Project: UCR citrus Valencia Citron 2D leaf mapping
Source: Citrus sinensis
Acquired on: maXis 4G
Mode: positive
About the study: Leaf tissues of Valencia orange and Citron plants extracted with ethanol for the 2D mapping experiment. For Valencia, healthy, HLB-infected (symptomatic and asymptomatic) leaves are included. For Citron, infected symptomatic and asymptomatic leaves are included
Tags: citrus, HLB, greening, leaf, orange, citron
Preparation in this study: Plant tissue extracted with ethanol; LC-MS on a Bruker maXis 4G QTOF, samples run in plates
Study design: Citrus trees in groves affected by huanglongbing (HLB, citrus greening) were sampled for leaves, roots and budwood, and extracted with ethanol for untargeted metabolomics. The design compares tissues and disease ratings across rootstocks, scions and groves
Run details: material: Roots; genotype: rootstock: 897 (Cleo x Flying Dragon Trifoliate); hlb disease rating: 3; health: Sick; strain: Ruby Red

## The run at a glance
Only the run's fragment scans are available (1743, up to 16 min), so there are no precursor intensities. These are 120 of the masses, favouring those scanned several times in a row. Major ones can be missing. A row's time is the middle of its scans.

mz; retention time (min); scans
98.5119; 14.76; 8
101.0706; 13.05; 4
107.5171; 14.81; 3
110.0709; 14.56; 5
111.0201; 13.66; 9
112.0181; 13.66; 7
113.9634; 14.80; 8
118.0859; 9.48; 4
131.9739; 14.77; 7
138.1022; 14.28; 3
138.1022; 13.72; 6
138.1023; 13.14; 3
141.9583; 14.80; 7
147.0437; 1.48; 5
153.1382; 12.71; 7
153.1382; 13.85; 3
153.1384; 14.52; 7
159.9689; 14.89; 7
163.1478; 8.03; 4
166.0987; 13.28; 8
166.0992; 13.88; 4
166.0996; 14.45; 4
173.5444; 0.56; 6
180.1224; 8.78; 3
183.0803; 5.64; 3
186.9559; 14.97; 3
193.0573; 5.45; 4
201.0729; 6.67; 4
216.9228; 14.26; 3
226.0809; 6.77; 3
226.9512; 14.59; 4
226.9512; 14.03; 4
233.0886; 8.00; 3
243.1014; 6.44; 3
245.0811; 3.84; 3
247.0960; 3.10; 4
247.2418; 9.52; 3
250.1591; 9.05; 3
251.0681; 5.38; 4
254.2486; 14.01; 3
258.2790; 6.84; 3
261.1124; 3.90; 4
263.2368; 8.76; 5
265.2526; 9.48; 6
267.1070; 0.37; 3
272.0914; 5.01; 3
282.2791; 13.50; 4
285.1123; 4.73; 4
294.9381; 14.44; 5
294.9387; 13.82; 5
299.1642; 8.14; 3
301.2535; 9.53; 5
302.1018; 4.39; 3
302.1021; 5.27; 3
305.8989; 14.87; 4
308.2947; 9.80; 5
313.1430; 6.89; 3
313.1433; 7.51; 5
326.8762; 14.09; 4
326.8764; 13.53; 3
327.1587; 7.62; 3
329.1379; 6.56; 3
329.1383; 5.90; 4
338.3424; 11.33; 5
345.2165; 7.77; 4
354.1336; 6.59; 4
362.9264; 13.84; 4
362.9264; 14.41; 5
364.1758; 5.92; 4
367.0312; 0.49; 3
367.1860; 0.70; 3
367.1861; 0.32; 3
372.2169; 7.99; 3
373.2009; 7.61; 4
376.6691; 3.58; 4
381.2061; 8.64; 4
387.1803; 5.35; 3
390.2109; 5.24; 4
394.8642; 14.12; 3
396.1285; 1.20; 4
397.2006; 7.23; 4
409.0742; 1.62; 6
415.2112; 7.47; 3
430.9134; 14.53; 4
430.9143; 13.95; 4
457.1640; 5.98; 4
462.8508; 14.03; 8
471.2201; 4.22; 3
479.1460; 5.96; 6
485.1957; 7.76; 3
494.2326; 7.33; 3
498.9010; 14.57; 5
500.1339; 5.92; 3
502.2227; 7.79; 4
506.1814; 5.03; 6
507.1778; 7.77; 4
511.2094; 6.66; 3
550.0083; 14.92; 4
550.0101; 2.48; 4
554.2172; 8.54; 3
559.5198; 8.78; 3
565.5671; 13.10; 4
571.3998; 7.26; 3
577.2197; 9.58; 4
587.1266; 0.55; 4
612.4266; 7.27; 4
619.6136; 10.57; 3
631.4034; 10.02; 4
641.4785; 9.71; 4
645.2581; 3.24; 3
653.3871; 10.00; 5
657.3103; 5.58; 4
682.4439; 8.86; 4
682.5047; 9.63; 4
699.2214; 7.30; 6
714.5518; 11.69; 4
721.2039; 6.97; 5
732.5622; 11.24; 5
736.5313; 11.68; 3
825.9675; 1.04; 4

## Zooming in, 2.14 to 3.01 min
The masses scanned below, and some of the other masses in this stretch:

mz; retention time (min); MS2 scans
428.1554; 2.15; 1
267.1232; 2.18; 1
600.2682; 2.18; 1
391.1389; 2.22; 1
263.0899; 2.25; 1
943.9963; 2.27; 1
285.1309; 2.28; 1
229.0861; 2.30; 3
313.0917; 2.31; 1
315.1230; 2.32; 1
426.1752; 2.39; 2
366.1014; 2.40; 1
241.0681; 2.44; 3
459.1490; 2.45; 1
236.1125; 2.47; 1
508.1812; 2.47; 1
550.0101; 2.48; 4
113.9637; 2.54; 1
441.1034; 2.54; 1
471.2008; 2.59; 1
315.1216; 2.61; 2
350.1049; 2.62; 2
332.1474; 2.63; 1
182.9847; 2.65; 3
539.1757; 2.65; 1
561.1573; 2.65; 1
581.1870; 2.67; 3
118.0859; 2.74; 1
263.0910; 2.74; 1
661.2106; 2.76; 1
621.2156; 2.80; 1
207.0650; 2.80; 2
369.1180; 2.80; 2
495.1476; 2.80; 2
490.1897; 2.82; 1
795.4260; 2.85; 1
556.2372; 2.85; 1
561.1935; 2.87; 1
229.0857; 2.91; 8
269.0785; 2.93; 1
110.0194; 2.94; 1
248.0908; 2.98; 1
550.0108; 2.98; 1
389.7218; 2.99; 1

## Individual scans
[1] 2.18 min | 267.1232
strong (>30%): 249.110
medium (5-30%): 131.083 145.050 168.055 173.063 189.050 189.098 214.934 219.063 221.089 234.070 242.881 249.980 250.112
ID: Tentative composition C14H19O5+. Confidence 0.60.
Fragment ions:
- 145.050 C6H9O4+
- 249.110 C14H17O4+

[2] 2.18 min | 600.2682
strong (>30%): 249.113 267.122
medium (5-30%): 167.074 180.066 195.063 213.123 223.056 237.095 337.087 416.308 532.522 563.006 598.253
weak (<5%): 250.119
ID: Likely Lyoniresinol 9'-glucoside, COc1cc(C2c3c(cc(OC)c(O)c3OC)CC(CO)C2COC2OC(CO)C(O)C(O)C2O)cc(OC)c1O or a close isomer (C28H38O13, [M+NH4]+). Confidence 0.89.
Fragment ions:
- 180.066 C9H10NO3+
- 237.095 C9H17O7+
- 249.113 C14H17O4+
- 267.122 C14H19O5+
Candidates for C28H38O13 [M+NH4]+, with the chance of each:
- 0.34 Lyoniresinol 9'-glucoside, COc1cc(C2c3c(cc(OC)c(O)c3OC)CC(CO)C2COC2OC(CO)C(O)C(O)C2O)cc(OC)c1O
- 0.08 COc1cc(C2c3c(cc(OC)c(OC)c3O)CC(COC3OC(CO)C(O)C(O)C3O)C2CO)cc(O)c1OC
- 0.07 COc1cc(C2c3c(cc(OC)c(OC)c3O)CC(CO)C2COC2OC(CO)C(O)C(O)C2O)cc(OC)c1O
- 0.51 other

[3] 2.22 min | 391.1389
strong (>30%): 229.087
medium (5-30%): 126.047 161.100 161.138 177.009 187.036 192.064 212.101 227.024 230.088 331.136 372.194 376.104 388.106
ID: Likely formula C20H22O8 ([M+H]+, ion C20H23O8+). Confidence 0.73.
Fragment ions:
- 229.087 C14H13O3+

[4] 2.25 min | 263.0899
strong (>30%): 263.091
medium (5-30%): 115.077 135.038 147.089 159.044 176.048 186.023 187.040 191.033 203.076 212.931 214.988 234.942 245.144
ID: Tentative composition C14H15O5+. This ion alone may not settle the call.

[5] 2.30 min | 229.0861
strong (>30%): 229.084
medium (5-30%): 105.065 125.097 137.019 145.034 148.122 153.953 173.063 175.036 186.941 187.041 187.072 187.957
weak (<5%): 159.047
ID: Tentative composition C14H13O3+.

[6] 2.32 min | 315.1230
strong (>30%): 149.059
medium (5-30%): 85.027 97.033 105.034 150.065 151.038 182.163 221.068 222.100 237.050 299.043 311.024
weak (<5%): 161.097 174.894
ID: Tentatively Diethylene glycol dibenzoate, O=C(OCCOCCOC(=O)c1ccccc1)c1ccccc1 (C18H18O5, [M+H]+). Confidence 0.52.
Fragment ions:
- 85.027 C4H5O2+
- 105.034 C7H5O+
- 149.059 C9H9O2+
- 151.038 C8H7O3+
- 161.097 C11H13O+
Candidates for C18H18O5 [M+H]+, with the chance of each:
- 0.52 Diethylene glycol dibenzoate, O=C(OCCOCCOC(=O)c1ccccc1)c1ccccc1
- 0.48 other

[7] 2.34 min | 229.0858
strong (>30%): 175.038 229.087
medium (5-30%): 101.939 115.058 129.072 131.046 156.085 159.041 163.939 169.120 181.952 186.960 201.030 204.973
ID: Tentative composition C14H13O3+.

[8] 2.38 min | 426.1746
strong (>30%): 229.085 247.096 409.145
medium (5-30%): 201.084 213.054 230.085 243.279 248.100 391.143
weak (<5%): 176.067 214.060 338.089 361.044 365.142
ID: Tentative composition C20H28NO9+. Confidence 0.60.
Fragment ions:
- 213.054 C13H9O3+
- 229.085 C14H13O3+
- 230.085 C6H16NO8+
- 247.096 C14H15O4+
Candidates for C20H24O9 [M+NH4]+, with the chance of each:
- 0.14 CC(C)(OC1OC(CO)C(O)C(O)C1O)C1Cc2c(ccc3ccc(=O)oc23)O1
- 0.86 other

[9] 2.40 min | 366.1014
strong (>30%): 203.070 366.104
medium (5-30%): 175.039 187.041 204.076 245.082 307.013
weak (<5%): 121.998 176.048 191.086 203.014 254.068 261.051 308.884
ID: Composition C17H20NO6S+; not identified further. Confidence 0.98.
Fragment ions:
- 175.039 C10H7O3+
- 187.041 C8H11O3S+
- 203.070 C12H11O3+
- 366.104 C17H20NO6S+ precursor

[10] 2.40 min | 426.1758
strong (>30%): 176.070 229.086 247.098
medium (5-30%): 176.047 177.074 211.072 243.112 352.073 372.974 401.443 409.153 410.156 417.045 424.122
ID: Tentative composition C20H28NO9+. Confidence 0.60.
Fragment ions:
- 176.070 C10H10NO2+
- 229.086 C14H13O3+
- 247.098 C14H15O4+

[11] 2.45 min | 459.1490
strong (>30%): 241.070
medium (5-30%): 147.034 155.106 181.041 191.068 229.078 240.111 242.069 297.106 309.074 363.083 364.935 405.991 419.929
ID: Likely triacetin, CC(=O)OCC(COC(C)=O)OC(C)=O (C9H14O6, [2M+Na]+). Confidence 0.80. Likely class: Glycerolipids. This ion alone may not settle the call.
Fragment ions:
- 155.106 C9H15O2+
- 191.068 C9H12NaO3+

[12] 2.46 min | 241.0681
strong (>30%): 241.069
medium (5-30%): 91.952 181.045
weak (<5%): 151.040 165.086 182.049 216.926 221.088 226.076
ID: Comes out with scan 11, and the two masses fit one molecule, C9H14O6, as [2M+Na]+ there and [M+Na]+ here. Tentatively triacetin, CC(=O)OCC(COC(C)=O)OC(C)=O (C9H14O6, [M+Na]+).

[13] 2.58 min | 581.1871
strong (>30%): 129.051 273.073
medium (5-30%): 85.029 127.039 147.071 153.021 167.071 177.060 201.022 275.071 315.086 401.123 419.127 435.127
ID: Likely formula C27H32O14 ([M+H]+, ion C27H33O14+). Some main peaks are unassigned, so the spectrum may be mixed.

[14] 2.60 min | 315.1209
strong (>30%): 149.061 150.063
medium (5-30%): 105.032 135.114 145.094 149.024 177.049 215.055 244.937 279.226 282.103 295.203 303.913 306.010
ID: Likely Diethylene glycol dibenzoate, O=C(OCCOCCOC(=O)c1ccccc1)c1ccccc1 or a close isomer (C18H18O5, [M+H]+). A better scan would help confirm this. Confidence 0.70.
Fragment ions:
- 149.024 C8H5O3+
- 149.061 C9H9O2+
Candidates for C18H18O5 [M+H]+, with the chance of each:
- 0.38 Diethylene glycol dibenzoate, O=C(OCCOCCOC(=O)c1ccccc1)c1ccccc1
- 0.62 other

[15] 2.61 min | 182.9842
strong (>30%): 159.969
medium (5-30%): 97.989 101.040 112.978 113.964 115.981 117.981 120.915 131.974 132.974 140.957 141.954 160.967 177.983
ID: Likely inorganic or metal-containing ion. Confidence 0.80.

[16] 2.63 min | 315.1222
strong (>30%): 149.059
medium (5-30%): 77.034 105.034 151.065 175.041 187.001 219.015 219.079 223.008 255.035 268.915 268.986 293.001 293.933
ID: Likely Diethylene glycol dibenzoate, O=C(OCCOCCOC(=O)c1ccccc1)c1ccccc1 or a close isomer (C18H18O5, [M+H]+). Confidence 0.75.
Fragment ions:
- 105.034 C7H5O+
- 149.059 C9H9O2+
- 219.079 C16H11O+
Candidates for C18H18O5 [M+H]+, with the chance of each:
- 0.43 Diethylene glycol dibenzoate, O=C(OCCOCCOC(=O)c1ccccc1)c1ccccc1
- 0.57 other

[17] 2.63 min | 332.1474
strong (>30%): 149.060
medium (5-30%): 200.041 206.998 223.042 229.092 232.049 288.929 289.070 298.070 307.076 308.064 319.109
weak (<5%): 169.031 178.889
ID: Likely Diethylene glycol dibenzoate, O=C(OCCOCCOC(=O)c1ccccc1)c1ccccc1 (C18H18O5, [M+NH4]+). A better scan would help confirm this. Confidence 0.79.
Fragment ions:
- 149.060 C9H9O2+ (*CCOC(=O)c1ccccc1)
Candidates for C18H18O5 [M+NH4]+, with the chance of each:
- 0.79 Diethylene glycol dibenzoate, O=C(OCCOCCOC(=O)c1ccccc1)c1ccccc1
- 0.21 other

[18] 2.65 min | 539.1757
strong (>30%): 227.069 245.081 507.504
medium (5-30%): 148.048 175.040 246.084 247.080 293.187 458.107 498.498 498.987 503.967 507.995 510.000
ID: Tentative composition C25H31O13+. Confidence 0.60.
Fragment ions:
- 175.040 C10H7O3+
- 227.069 C14H11O3+
- 245.081 C14H13O4+
- 247.080 C10H15O7+

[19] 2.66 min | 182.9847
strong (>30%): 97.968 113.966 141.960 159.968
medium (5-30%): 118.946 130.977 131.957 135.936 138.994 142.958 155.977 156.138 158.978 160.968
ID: Likely inorganic or metal-containing ion. Confidence 0.80.

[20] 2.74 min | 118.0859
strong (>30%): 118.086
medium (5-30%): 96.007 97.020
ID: Tentative composition C5H12NO2+. A better scan would help confirm this.

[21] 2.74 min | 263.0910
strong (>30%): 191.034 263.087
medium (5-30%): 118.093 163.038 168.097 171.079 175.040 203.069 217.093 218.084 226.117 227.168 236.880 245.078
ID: Precursor loses C2H4O2 to 203.069. Ranked ion formulas (unconfirmed): C14H15O5+ 0.93. Top candidate: [M+H]+ of C14H14O5. If C14H15O5+: fragments: 203.069 C12H11O3+, 191.034 C10H7O4+, 175.040 C10H7O3+, 171.079 C12H11O+, 163.038 C9H7O3+. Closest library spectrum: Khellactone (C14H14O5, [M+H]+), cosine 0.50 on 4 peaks; too weak to name it.

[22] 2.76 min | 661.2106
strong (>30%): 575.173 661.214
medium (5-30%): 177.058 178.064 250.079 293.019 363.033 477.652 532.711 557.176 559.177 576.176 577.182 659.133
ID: Composition C30H38NaO15+; not identified further. Confidence 0.95.

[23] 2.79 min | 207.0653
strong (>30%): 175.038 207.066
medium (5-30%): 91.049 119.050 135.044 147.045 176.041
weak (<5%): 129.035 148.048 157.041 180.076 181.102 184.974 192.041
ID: Tentatively Sinapic acid, COc1cc(C=CC(=O)O)cc(OC)c1O (C11H12O5, [M+H-H2O]+). A better scan would help confirm this. Confidence 0.61.
Fragment ions:
- 119.050 C8H7O+
- 129.035 C9H5O+
- 135.044 C8H7O2+
- 147.045 C9H7O2+
- 175.038 C10H7O3+
- 207.066 C11H11O4+ precursor
Candidates for C11H12O5 [M+H-H2O]+, with the chance of each:
- 0.61 Sinapic acid, COc1cc(C=CC(=O)O)cc(OC)c1O
- 0.39 other

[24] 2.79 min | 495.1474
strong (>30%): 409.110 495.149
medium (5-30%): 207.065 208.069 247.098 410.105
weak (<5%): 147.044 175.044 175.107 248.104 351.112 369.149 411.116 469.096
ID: Tentative composition C21H28NaO12+. Confidence 0.60.
Fragment ions:
- 147.044 C9H7O2+
- 207.065 C11H11O4+
- 247.098 C14H15O4+
- 495.149 C21H28NaO12+ precursor
Candidates for C21H28O12 [M+Na]+, with the chance of each:
- 0.19 COc1cc(C=CC(=O)OCC2OC(OC(C)(C)C(=O)O)C(O)C(O)C2O)cc(OC)c1O
- 0.81 other

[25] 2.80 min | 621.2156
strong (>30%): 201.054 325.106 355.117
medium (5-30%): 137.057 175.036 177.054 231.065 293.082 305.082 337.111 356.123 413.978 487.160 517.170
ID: [M+H]+ of C30H36O14; a weak lead is COc1cc(C2Oc3c(OC)cc(C=CC(=O)OCC4OC(OC(C)(C)C(=O)O)C(O)C(O)C4O)cc3C2CO)ccc1O or something close to it. Confidence 0.55. Likely class: 2-arylbenzofuran flavonoids.
Fragment ions:
- 177.054 C10H9O3+
- 201.054 C12H9O3+
- 231.065 C13H11O4+
- 293.082 C18H13O4+
- 305.082 C19H13O4+
- 325.106 C19H17O5+
- 337.111 C13H21O10+
- 355.117 C20H19O6+
- 487.160 C25H27O10+
- 517.170 C26H29O11+

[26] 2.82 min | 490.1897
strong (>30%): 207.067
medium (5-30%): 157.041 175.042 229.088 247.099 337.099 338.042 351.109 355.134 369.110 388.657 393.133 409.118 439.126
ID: Likely formula C21H28O12 ([M+NH4]+, ion C21H32NO12+). A better scan would help confirm this. Confidence 0.73.
Fragment ions:
- 207.067 C11H11O4+
Candidates for C21H28O12 [M+NH4]+, with the chance of each:
- 0.15 COc1cc(C=CC(=O)OCC2OC(OC(C)(C)C(=O)O)C(O)C(O)C2O)cc(OC)c1O
- 0.85 other

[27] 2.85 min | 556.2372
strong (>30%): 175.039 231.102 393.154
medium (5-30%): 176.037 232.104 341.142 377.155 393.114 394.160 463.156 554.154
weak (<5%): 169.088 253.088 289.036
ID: Likely formula C26H34O12 ([M+NH4]+, ion C26H38NO12+). Confidence 0.89.
Fragment ions:
- 175.039 C10H7O3+
- 231.102 C14H15O3+
- 289.036 C14H9O7+
- 341.142 C13H25O10+
- 393.154 C20H25O8+
- 463.156 C23H27O10+
Candidates for C26H34O12 [M+NH4]+, with the chance of each:
- 0.15 CC(C)=CCc1c(OC2OC(COC3OC(C)C(O)C(O)C3O)C(O)C(O)C2O)ccc2ccc(=O)oc12 (in silico)
- 0.05 CC(C)=CCc1cc2ccc(=O)oc2cc1OC1OC(COC2OC(C)C(O)C(O)C2O)C(O)C(O)C1O (in silico)
- 0.80 other

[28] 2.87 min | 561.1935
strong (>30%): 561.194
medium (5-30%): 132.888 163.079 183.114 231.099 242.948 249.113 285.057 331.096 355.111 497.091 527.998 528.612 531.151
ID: Comes out with scan 27, and the two masses fit one molecule, C26H34O12, as [M+NH4]+ there and [M+Na]+ here. So this ion is probably C26H34NaO12+.

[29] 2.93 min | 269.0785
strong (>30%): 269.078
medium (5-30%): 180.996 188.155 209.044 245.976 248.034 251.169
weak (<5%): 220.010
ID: Tentative composition C14H14NaO4+. This ion alone may not settle the call.

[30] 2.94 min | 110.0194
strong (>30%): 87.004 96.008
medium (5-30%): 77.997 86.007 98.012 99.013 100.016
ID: Likely inorganic or metal-containing ion. Confidence 0.81.

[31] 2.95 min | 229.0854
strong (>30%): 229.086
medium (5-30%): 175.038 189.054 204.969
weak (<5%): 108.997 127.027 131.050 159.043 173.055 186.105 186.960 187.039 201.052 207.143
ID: Likely formula C14H12O3 ([M+H]+, ion C14H13O3+). Confidence 0.73.
Fragment ions:
- 131.050 C9H7O+
- 159.043 C10H7O2+
- 175.038 C10H7O3+
- 187.039 C11H7O3+
- 189.054 C11H9O3+
- 229.086 C14H13O3+ precursor

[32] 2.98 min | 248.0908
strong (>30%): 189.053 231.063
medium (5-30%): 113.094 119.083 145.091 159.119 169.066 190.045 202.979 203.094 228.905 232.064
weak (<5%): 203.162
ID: Composition C13H14NO4+; not identified further. This ion alone may not settle the call.

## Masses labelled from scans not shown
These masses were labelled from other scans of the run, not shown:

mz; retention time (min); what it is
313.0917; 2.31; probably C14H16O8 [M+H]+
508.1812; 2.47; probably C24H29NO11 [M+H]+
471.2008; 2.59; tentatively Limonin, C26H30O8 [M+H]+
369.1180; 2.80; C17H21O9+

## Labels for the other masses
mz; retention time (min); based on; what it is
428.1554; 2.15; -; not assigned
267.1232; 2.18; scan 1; tentatively C14H19O5+
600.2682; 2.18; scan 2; likely Lyoniresinol 9'-glucoside or an isomer, C28H38O13 [M+NH4]+
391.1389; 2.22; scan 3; probably C20H22O8 [M+H]+
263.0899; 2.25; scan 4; tentatively C14H15O5+
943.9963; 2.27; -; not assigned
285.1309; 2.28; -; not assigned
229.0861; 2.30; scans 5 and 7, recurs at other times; tentatively C14H13O3+ (perhaps background, or a peak's tail)
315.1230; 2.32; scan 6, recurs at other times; tentatively Diethylene glycol dibenzoate, C18H18O5 [M+H]+, usually a lab contaminant (perhaps background, or a peak's tail)
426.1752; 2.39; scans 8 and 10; tentatively C20H28NO9+
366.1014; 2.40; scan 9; C17H20NO6S+
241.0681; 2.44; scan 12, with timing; probably [M+Na]+ of the molecule that gives 459.1490 (likely triacetin)
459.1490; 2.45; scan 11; likely triacetin, C9H14O6 [2M+Na]+
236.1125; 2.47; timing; probably [M+NH4]+ of the molecule that gives 459.1490 (likely triacetin)
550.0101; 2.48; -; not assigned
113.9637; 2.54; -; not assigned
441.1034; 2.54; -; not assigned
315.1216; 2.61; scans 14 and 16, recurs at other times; likely Diethylene glycol dibenzoate or an isomer, C18H18O5 [M+H]+, usually a lab contaminant (perhaps background, or a peak's tail)
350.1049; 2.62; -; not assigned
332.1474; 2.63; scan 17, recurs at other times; likely Diethylene glycol dibenzoate, C18H18O5 [M+NH4]+, usually a lab contaminant (perhaps background, or a peak's tail)
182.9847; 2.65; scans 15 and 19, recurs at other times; probably an inorganic or metal-containing ion (perhaps background, or a peak's tail)
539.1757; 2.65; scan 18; tentatively C25H31O13+
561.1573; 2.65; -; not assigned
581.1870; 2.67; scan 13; probably C27H32O14 [M+H]+ (the spectrum may be mixed)
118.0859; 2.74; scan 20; tentatively C5H12NO2+
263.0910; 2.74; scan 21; not assigned
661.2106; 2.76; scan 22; C30H38NaO15+
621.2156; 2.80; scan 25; tentatively COc1cc(C2Oc3c(OC)cc(C=CC(=O)OCC4OC(OC(C)(C)C(=O)O)C(O)C(O)C4O)cc3C2CO)ccc1O or an isomer, C30H36O14 [M+H]+
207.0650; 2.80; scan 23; tentatively Sinapic acid, C11H12O5 [M+H-H2O]+
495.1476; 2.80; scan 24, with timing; probably [M+Na]+ of the molecule that gives 490.1897 (C21H28O12)
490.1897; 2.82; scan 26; probably C21H28O12 [M+NH4]+
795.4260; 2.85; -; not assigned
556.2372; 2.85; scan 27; probably C26H34O12 [M+NH4]+
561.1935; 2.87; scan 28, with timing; probably [M+Na]+ of the molecule that gives 556.2372 (C26H34O12)
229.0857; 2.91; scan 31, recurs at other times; probably C14H12O3 [M+H]+ (perhaps background, or a peak's tail)
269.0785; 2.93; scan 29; tentatively C14H14NaO4+
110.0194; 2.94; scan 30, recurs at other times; probably an inorganic or metal-containing ion (perhaps background, or a peak's tail)
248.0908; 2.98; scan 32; probably C13H14NO4+
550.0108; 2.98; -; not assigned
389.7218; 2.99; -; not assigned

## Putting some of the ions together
- At 2.45 min, 3 masses probably come from one molecule, likely triacetin (C9H14O6): 459.1490 [2M+Na]+, 241.0681 [M+Na]+ and 236.1125 [M+NH4]+.
- At 2.82 min, 2 masses probably come from one molecule, C21H28O12: 490.1897 [M+NH4]+ and 495.1476 [M+Na]+.
- At 2.85 min, 2 masses probably come from one molecule, C26H34O12: 556.2372 [M+NH4]+ and 561.1935 [M+Na]+.